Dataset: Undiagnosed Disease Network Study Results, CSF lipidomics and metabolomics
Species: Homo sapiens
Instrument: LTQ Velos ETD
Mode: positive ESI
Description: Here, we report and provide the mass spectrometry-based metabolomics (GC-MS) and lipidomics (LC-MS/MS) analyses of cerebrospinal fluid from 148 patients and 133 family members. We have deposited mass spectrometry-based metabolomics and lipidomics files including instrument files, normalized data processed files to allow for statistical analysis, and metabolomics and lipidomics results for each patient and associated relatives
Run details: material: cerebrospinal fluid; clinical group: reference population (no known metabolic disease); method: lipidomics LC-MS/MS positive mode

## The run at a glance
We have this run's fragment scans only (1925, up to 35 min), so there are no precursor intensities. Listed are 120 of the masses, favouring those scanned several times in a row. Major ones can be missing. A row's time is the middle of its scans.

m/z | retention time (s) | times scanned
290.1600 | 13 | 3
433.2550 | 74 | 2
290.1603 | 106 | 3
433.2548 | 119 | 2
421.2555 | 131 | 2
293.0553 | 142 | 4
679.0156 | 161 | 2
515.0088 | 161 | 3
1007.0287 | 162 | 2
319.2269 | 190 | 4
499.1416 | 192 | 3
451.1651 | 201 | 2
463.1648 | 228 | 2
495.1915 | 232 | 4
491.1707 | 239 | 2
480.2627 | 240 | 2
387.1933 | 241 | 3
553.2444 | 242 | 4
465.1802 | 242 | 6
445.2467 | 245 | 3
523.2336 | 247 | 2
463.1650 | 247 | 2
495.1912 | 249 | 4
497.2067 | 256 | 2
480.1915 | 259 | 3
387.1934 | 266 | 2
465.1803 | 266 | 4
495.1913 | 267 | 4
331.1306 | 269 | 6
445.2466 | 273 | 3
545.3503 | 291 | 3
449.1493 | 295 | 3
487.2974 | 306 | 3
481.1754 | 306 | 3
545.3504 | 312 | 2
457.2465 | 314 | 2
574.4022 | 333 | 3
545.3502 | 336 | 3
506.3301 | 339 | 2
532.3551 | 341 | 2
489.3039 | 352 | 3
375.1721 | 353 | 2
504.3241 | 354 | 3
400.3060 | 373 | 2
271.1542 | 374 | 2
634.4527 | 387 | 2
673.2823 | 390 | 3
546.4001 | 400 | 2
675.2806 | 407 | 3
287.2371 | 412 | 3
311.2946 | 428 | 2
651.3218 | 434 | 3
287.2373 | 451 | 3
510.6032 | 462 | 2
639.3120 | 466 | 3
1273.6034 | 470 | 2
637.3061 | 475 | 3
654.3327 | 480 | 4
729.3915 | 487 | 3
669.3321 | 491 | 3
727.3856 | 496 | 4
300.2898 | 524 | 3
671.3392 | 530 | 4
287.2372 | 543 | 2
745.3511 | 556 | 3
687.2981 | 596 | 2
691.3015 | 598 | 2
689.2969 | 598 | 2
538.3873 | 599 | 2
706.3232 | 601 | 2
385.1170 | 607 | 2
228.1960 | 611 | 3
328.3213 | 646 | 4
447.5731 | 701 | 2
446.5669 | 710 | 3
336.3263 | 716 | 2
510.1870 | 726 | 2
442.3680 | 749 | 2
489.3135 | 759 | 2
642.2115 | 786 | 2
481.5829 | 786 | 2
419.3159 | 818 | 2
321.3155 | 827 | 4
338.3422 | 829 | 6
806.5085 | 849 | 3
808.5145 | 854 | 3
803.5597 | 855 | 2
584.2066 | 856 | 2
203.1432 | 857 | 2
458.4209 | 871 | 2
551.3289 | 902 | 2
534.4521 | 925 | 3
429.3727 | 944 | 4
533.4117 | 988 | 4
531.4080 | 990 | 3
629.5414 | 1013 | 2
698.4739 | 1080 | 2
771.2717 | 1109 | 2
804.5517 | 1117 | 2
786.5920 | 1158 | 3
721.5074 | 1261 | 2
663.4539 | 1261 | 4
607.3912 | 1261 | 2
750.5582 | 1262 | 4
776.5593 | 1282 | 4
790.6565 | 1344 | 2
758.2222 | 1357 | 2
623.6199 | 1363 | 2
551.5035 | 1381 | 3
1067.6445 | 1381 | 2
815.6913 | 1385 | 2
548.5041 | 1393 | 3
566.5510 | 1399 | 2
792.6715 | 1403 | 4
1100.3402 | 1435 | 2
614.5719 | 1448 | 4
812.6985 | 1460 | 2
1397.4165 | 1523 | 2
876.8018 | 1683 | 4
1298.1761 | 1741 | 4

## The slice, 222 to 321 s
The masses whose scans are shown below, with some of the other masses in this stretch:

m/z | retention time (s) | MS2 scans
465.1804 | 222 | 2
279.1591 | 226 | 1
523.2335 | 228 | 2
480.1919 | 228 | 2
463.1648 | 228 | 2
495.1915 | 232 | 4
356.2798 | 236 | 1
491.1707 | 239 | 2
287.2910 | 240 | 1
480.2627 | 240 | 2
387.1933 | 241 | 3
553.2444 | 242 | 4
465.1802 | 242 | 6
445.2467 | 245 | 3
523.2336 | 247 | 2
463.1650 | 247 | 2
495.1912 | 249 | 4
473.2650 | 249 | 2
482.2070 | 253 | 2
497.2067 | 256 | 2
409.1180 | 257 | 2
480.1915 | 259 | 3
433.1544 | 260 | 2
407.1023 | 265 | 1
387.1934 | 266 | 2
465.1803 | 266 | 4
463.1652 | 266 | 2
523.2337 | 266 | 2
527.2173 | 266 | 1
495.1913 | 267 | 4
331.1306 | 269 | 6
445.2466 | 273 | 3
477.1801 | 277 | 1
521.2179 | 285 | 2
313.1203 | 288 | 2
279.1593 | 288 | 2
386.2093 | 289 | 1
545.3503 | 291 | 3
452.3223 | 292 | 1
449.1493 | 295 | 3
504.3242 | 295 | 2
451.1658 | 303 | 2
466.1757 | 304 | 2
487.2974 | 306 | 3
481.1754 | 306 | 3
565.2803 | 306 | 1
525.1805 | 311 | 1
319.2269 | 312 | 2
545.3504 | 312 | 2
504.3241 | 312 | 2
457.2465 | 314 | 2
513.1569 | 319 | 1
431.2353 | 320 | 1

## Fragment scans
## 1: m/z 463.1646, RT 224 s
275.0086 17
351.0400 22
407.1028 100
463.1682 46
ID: Mass differences fit C4H8 to 407.1028. Tentative formulas, best first: C20H33O8P2+ 0.39.

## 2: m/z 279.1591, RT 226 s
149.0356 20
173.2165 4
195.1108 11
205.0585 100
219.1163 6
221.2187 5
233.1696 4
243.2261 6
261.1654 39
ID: The ion is C16H23O4+. This scan alone may not settle the call. Much of the strong signal is not assigned to this ion.

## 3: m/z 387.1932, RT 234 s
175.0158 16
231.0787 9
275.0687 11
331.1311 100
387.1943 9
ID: Mass differences fit C4H8 to 331.1311. Tentative formulas, best first: C19H32O6P+ 0.61; C24H28NaO3+ 0.10. Assuming C19H32O6P+: assigned ions: 331.1311 C15H24O6P+, 275.0687 C11H16O6P+, 231.0787 C10H16O4P+, 175.0158 C6H8O4P+.

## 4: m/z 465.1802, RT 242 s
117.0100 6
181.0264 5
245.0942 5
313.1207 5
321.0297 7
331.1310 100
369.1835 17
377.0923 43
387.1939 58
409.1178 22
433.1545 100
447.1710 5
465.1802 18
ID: Mass differences fit CH4O to 433.1545, C4H8 to 409.1178. Tentative formulas, best first: C20H35O8P2+ 0.81. The first would be C20H34O8P2 as [M+H]+. Assuming C20H35O8P2+: assigned product ions: 447.1710 C20H33O7P2+, 433.1545 C19H31O7P2+, 409.1178 C16H27O8P2+, 377.0923 C15H23O7P2+, 369.1835 C19H30O5P+, 321.0297 C11H15O7P2+, 313.1207 C15H22O5P+, 245.0942 C11H18O4P+, 181.0264 C5H10O5P+.

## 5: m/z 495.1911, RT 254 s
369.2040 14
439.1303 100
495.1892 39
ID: Mass differences fit C4H8 to 439.1303. Tentative formulas, best first: C22H31N4O7S+ 0.14.

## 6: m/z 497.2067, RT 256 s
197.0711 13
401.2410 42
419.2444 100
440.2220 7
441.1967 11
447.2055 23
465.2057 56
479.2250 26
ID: Tentative composition C25H30ClN6O3+. This scan alone may not settle the call. Much of the strong signal is not assigned to this ion.

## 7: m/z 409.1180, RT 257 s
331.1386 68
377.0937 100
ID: Reads as metal adduct ion. This scan alone may not settle the call. Estimated probability 0.79.

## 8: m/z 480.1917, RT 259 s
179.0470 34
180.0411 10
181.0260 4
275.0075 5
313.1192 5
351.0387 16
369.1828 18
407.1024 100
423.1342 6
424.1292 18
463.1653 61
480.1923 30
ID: Mass differences fit NH3 to 463.1653, C4H8 to 424.1292.

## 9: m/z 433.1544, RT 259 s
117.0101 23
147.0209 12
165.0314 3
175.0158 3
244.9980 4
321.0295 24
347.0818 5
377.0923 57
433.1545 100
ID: Tentative composition C19H31O7P2+. Estimated probability 0.54.
Peaks: m/z 147.0209 C5H8O3P+; m/z 165.0314 C5H10O4P+; m/z 175.0158 C6H8O4P+; m/z 244.9980 C5H11O7P2+; m/z 321.0295 C11H15O7P2+; m/z 347.0818 C14H21O6P2+ (C5H10O lost); m/z 377.0923 C15H23O7P2+ (C4H8 lost); m/z 433.1545 C19H31O7P2+ (precursor)
Possible structures for C19H30O7P2 [M+H]+ (probability): CC(C)(C)c1ccc(OP2(=O)OCC3(COP(=O)(O)C3)CO2)c(C(C)(C)C)c1 (in silico): 0.16; something else: 0.84

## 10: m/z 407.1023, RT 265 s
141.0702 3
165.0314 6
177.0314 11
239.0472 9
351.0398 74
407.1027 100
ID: Tentative composition C16H25O8P2+. Estimated probability 0.61.
Peaks: m/z 141.0702 C11H9+; m/z 165.0314 C5H10O4P+; m/z 177.0314 C6H10O4P+; m/z 239.0472 C11H12O4P+; m/z 351.0398 C12H17O8P2+ (C4H8 lost); m/z 407.1027 C16H25O8P2+ (precursor)
Possible structures for C16H24O8P2 [M+H]+ (probability): COP1(=O)OCC2(CO1)COP(=O)(Oc1ccc(C(C)(C)C)cc1)OC2 (in silico): 0.14; something else: 0.86

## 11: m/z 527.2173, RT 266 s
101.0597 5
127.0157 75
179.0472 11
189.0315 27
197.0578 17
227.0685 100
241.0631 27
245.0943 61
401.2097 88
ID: Likely formula C22H40O10P2 ([M+H]+, ion C22H41O10P2+). Estimated probability 0.81.
Peaks: m/z 101.0597 C5H9O2+; m/z 127.0157 C2H8O4P+; m/z 179.0472 C6H12O4P+; m/z 189.0315 C7H10O4P+; m/z 197.0578 C6H14O5P+; m/z 227.0685 C7H16O6P+; m/z 241.0631 C11H14O4P+; m/z 245.0943 C11H18O4P+; m/z 401.2097 C20H34O6P+
Possible structures for C22H40O10P2 [M+H]+ (probability): COP(=O)(OC)OCC(CO)(CO)COP(=O)(OC)Oc1ccc(C(C)(C)C)cc1C(C)(C)C (in silico): 0.14; something else: 0.86

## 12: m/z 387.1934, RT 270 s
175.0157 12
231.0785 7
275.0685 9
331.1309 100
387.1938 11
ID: Mass differences fit C4H8 to 331.1309. Tentative formulas, best first: C19H32O6P+ 0.60; C24H28NaO3+ 0.10. Assuming C19H32O6P+: peaks explained: 331.1309 C15H24O6P+, 275.0685 C11H16O6P+, 231.0785 C10H16O4P+, 175.0157 C6H8O4P+.

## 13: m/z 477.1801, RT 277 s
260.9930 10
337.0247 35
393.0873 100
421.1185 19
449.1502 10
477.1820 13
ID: Mass differences fit C4H8 to 421.1185. Tentative formulas, best first: C22H29N4O6S+ 0.44.

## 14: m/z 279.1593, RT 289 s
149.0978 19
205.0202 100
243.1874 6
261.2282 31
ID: The ion is C16H23O4+. This scan alone may not settle the call. Much of the strong signal is not assigned to this ion.

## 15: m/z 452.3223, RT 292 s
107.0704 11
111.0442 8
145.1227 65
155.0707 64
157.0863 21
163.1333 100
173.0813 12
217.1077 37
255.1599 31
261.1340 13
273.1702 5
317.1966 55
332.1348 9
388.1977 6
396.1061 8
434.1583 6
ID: [M+NH4]+ of C22H42O8, probably Bis[2-(2-butoxyethoxy)ethyl] hexandioate, CCCCOCCOCCOC(=O)CCCCC(=O)OCCOCCOCCCC. Estimated probability 0.72.
Peaks: m/z 107.0704 C4H11O3+; m/z 111.0442 C6H7O2+; m/z 145.1227 C8H17O2+ (piece *CCOCCOCCCC); m/z 155.0707 C8H11O3+; m/z 157.0863 C8H13O3+; m/z 163.1333 C8H19O3+ (piece *OCCOCCOCCCC); m/z 173.0813 C8H13O4+; m/z 217.1077 C10H17O5+
Possible structures for C22H42O8 [M+NH4]+ (probability): Bis[2-(2-butoxyethoxy)ethyl] hexandioate, CCCCOCCOCCOC(=O)CCCCC(=O)OCCOCCOCCCC: 0.72; bis[2-[2-(2-methylpropoxy)ethoxy]ethyl] hexanedioate, CC(C)COCCOCCOC(=O)CCCCC(=O)OCCOCCOCC(C)C: 0.07; bis[2-(2-butoxyethoxy)ethyl] 3-methylpentanedioate, CCCCOCCOCCOC(=O)CC(C)CC(=O)OCCOCCOCCCC: 0.03; something else: 0.18

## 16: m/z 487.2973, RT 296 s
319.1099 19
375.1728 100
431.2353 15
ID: Tentatively CC(C)(C)c1cc2c(c(C(C)(C)C)c1)OP(=O)(O)Oc1c(cc(C(C)(C)C)cc1C(C)(C)C)C2 (C29H43O4P, [M+H]+). Estimated probability 0.54. Class: Organic phosphoric acids and derivatives.
Peaks: m/z 319.1099 C17H20O4P+; m/z 375.1728 C21H28O4P+; m/z 431.2353 C25H36O4P+ (C4H8 lost)
Possible structures for C29H43O4P [M+H]+ (probability): CC(C)(C)c1cc2c(c(C(C)(C)C)c1)OP(=O)(O)Oc1c(cc(C(C)(C)C)cc1C(C)(C)C)C2: 0.54; CC(C)(C)c1ccc2c(C(C)(C)C)c1Cc1c(C(C)(C)C)ccc(c1C(C)(C)C)OP(=O)(O)O2: 0.04; COP1(=O)Oc2c(cc(C(C)(C)C)cc2C(C)(C)C)-c2cc(C(C)(C)C)cc(C(C)(C)C)c2O1: 0.04; CC(C)(C)c1cc2c(c(C(C)(C)C)c1)Cc1c(cc(C(C)(C)C)cc1C(C)(C)C)OP(=O)(O)O2: 0.04; something else: 0.34

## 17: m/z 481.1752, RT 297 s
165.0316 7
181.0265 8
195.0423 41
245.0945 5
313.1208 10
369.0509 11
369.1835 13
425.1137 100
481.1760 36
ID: Mass differences fit C4H8 to 425.1137. Tentative formulas, best first: C20H35O9P2+ 0.46; C25H31NaO6P+ 0.21.

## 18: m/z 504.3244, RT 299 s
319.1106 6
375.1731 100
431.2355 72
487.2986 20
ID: Tentative composition C29H47NO4P+. Estimated probability 0.59.
Peaks: m/z 319.1106 C17H20O4P+; m/z 375.1731 C21H28O4P+; m/z 431.2355 C25H36O4P+ (C4H11N lost); m/z 487.2986 C29H44O4P+ (NH3 lost)
Possible structures for C29H43O4P [M+NH4]+ (probability): CC(C)(C)c1cc2c(c(C(C)(C)C)c1)OP(=O)(O)Oc1c(cc(C(C)(C)C)cc1C(C)(C)C)C2: 0.47; something else: 0.53

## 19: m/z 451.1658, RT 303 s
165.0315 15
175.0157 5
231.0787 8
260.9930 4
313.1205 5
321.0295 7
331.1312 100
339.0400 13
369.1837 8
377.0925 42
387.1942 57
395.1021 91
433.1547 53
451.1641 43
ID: Tentative formulas, best first: C19H33O8P2+ 0.24.

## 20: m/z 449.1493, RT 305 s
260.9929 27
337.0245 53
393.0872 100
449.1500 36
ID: Mass differences fit C4H8 to 393.0872. Tentative formulas, best first: C20H25N4O6S+ 0.53; C19H31O8P2+ 0.34. The first would be C20H24N4O6S as [M+H]+. Assuming C20H25N4O6S+: assigned product ions: 393.0872 C16H17N4O6S+, 337.0245 C12H9N4O6S+, 260.9929 C6H5N4O6S+.

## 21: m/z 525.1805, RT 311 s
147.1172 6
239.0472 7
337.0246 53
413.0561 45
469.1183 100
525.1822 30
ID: Tentative composition C25H35O8P2+. Estimated probability 0.67.
Peaks: m/z 147.1172 C11H15+; m/z 239.0472 C11H12O4P+; m/z 337.0246 C11H15O8P2+; m/z 413.0561 C17H19O8P2+; m/z 469.1183 C21H27O8P2+ (C4H8 lost); m/z 525.1822 C25H35O8P2+ (precursor)
Possible structures for C25H34O8P2 [M+H]+ (probability): CC(C)(C)c1ccc(OP2(=O)OCC3(COP(=O)(Oc4ccccc4)OC3)CO2)c(C(C)(C)C)c1 (in silico): 0.13; something else: 0.87

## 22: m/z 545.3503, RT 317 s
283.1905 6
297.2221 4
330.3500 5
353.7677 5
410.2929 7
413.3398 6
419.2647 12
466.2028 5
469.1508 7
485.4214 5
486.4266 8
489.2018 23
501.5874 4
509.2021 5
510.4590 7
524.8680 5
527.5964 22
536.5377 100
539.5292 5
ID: Tentative composition C31H50N2O4P+. Another ion of the same compound would help confirm this. Much of the strong signal is not assigned to this ion.

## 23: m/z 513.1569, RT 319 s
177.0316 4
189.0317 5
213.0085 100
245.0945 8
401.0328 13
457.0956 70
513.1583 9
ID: Mass differences fit C4H8 to 457.0956. Tentative formulas, best first: C25H32NaO6P2+ 0.10.

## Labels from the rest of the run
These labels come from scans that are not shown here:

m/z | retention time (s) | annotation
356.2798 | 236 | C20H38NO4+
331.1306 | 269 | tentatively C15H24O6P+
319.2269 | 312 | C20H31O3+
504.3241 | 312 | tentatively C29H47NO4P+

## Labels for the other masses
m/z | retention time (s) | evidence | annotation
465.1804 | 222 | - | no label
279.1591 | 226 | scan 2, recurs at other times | probably C16H23O4+ (the spectrum may be mixed) (perhaps background, or a peak's tail)
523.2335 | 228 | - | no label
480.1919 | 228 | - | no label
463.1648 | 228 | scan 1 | no label
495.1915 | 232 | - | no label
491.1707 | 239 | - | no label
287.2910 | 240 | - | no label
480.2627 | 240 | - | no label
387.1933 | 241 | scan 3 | no label
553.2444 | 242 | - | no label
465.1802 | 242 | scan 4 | no label
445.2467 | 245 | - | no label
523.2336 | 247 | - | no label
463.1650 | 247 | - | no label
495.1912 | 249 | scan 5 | no label
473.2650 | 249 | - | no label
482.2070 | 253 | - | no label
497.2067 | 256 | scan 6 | tentatively C25H30ClN6O3+ (the spectrum may be mixed)
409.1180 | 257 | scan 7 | probably a metal adduct ion
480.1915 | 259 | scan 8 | no label
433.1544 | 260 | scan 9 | tentatively C19H31O7P2+
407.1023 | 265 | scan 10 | tentatively C16H25O8P2+
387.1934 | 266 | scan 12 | no label
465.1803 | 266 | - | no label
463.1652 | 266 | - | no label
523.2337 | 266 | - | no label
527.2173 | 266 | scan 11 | probably C22H40O10P2 [M+H]+
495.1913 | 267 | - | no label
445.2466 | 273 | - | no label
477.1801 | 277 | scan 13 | no label
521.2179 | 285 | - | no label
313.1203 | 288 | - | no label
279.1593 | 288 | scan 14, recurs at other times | probably C16H23O4+ (the spectrum may be mixed) (perhaps background, or a peak's tail)
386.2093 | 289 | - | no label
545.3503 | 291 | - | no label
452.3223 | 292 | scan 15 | likely Bis[2-(2-butoxyethoxy)ethyl] hexandioate, C22H42O8 [M+NH4]+, usually a lab contaminant
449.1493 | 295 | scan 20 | no label
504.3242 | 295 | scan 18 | tentatively C29H47NO4P+
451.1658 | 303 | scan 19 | no label
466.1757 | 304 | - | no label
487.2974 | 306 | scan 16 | tentatively CC(C)(C)c1cc2c(c(C(C)(C)C)c1)OP(=O)(O)Oc1c(cc(C(C)(C)C)cc1C(C)(C)C)C2, C29H43O4P [M+H]+, usually a lab contaminant
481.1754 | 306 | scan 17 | no label
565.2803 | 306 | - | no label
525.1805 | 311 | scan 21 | tentatively C25H35O8P2+
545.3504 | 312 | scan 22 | tentatively C31H50N2O4P+ (the spectrum may be mixed)
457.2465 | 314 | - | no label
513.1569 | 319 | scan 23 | no label
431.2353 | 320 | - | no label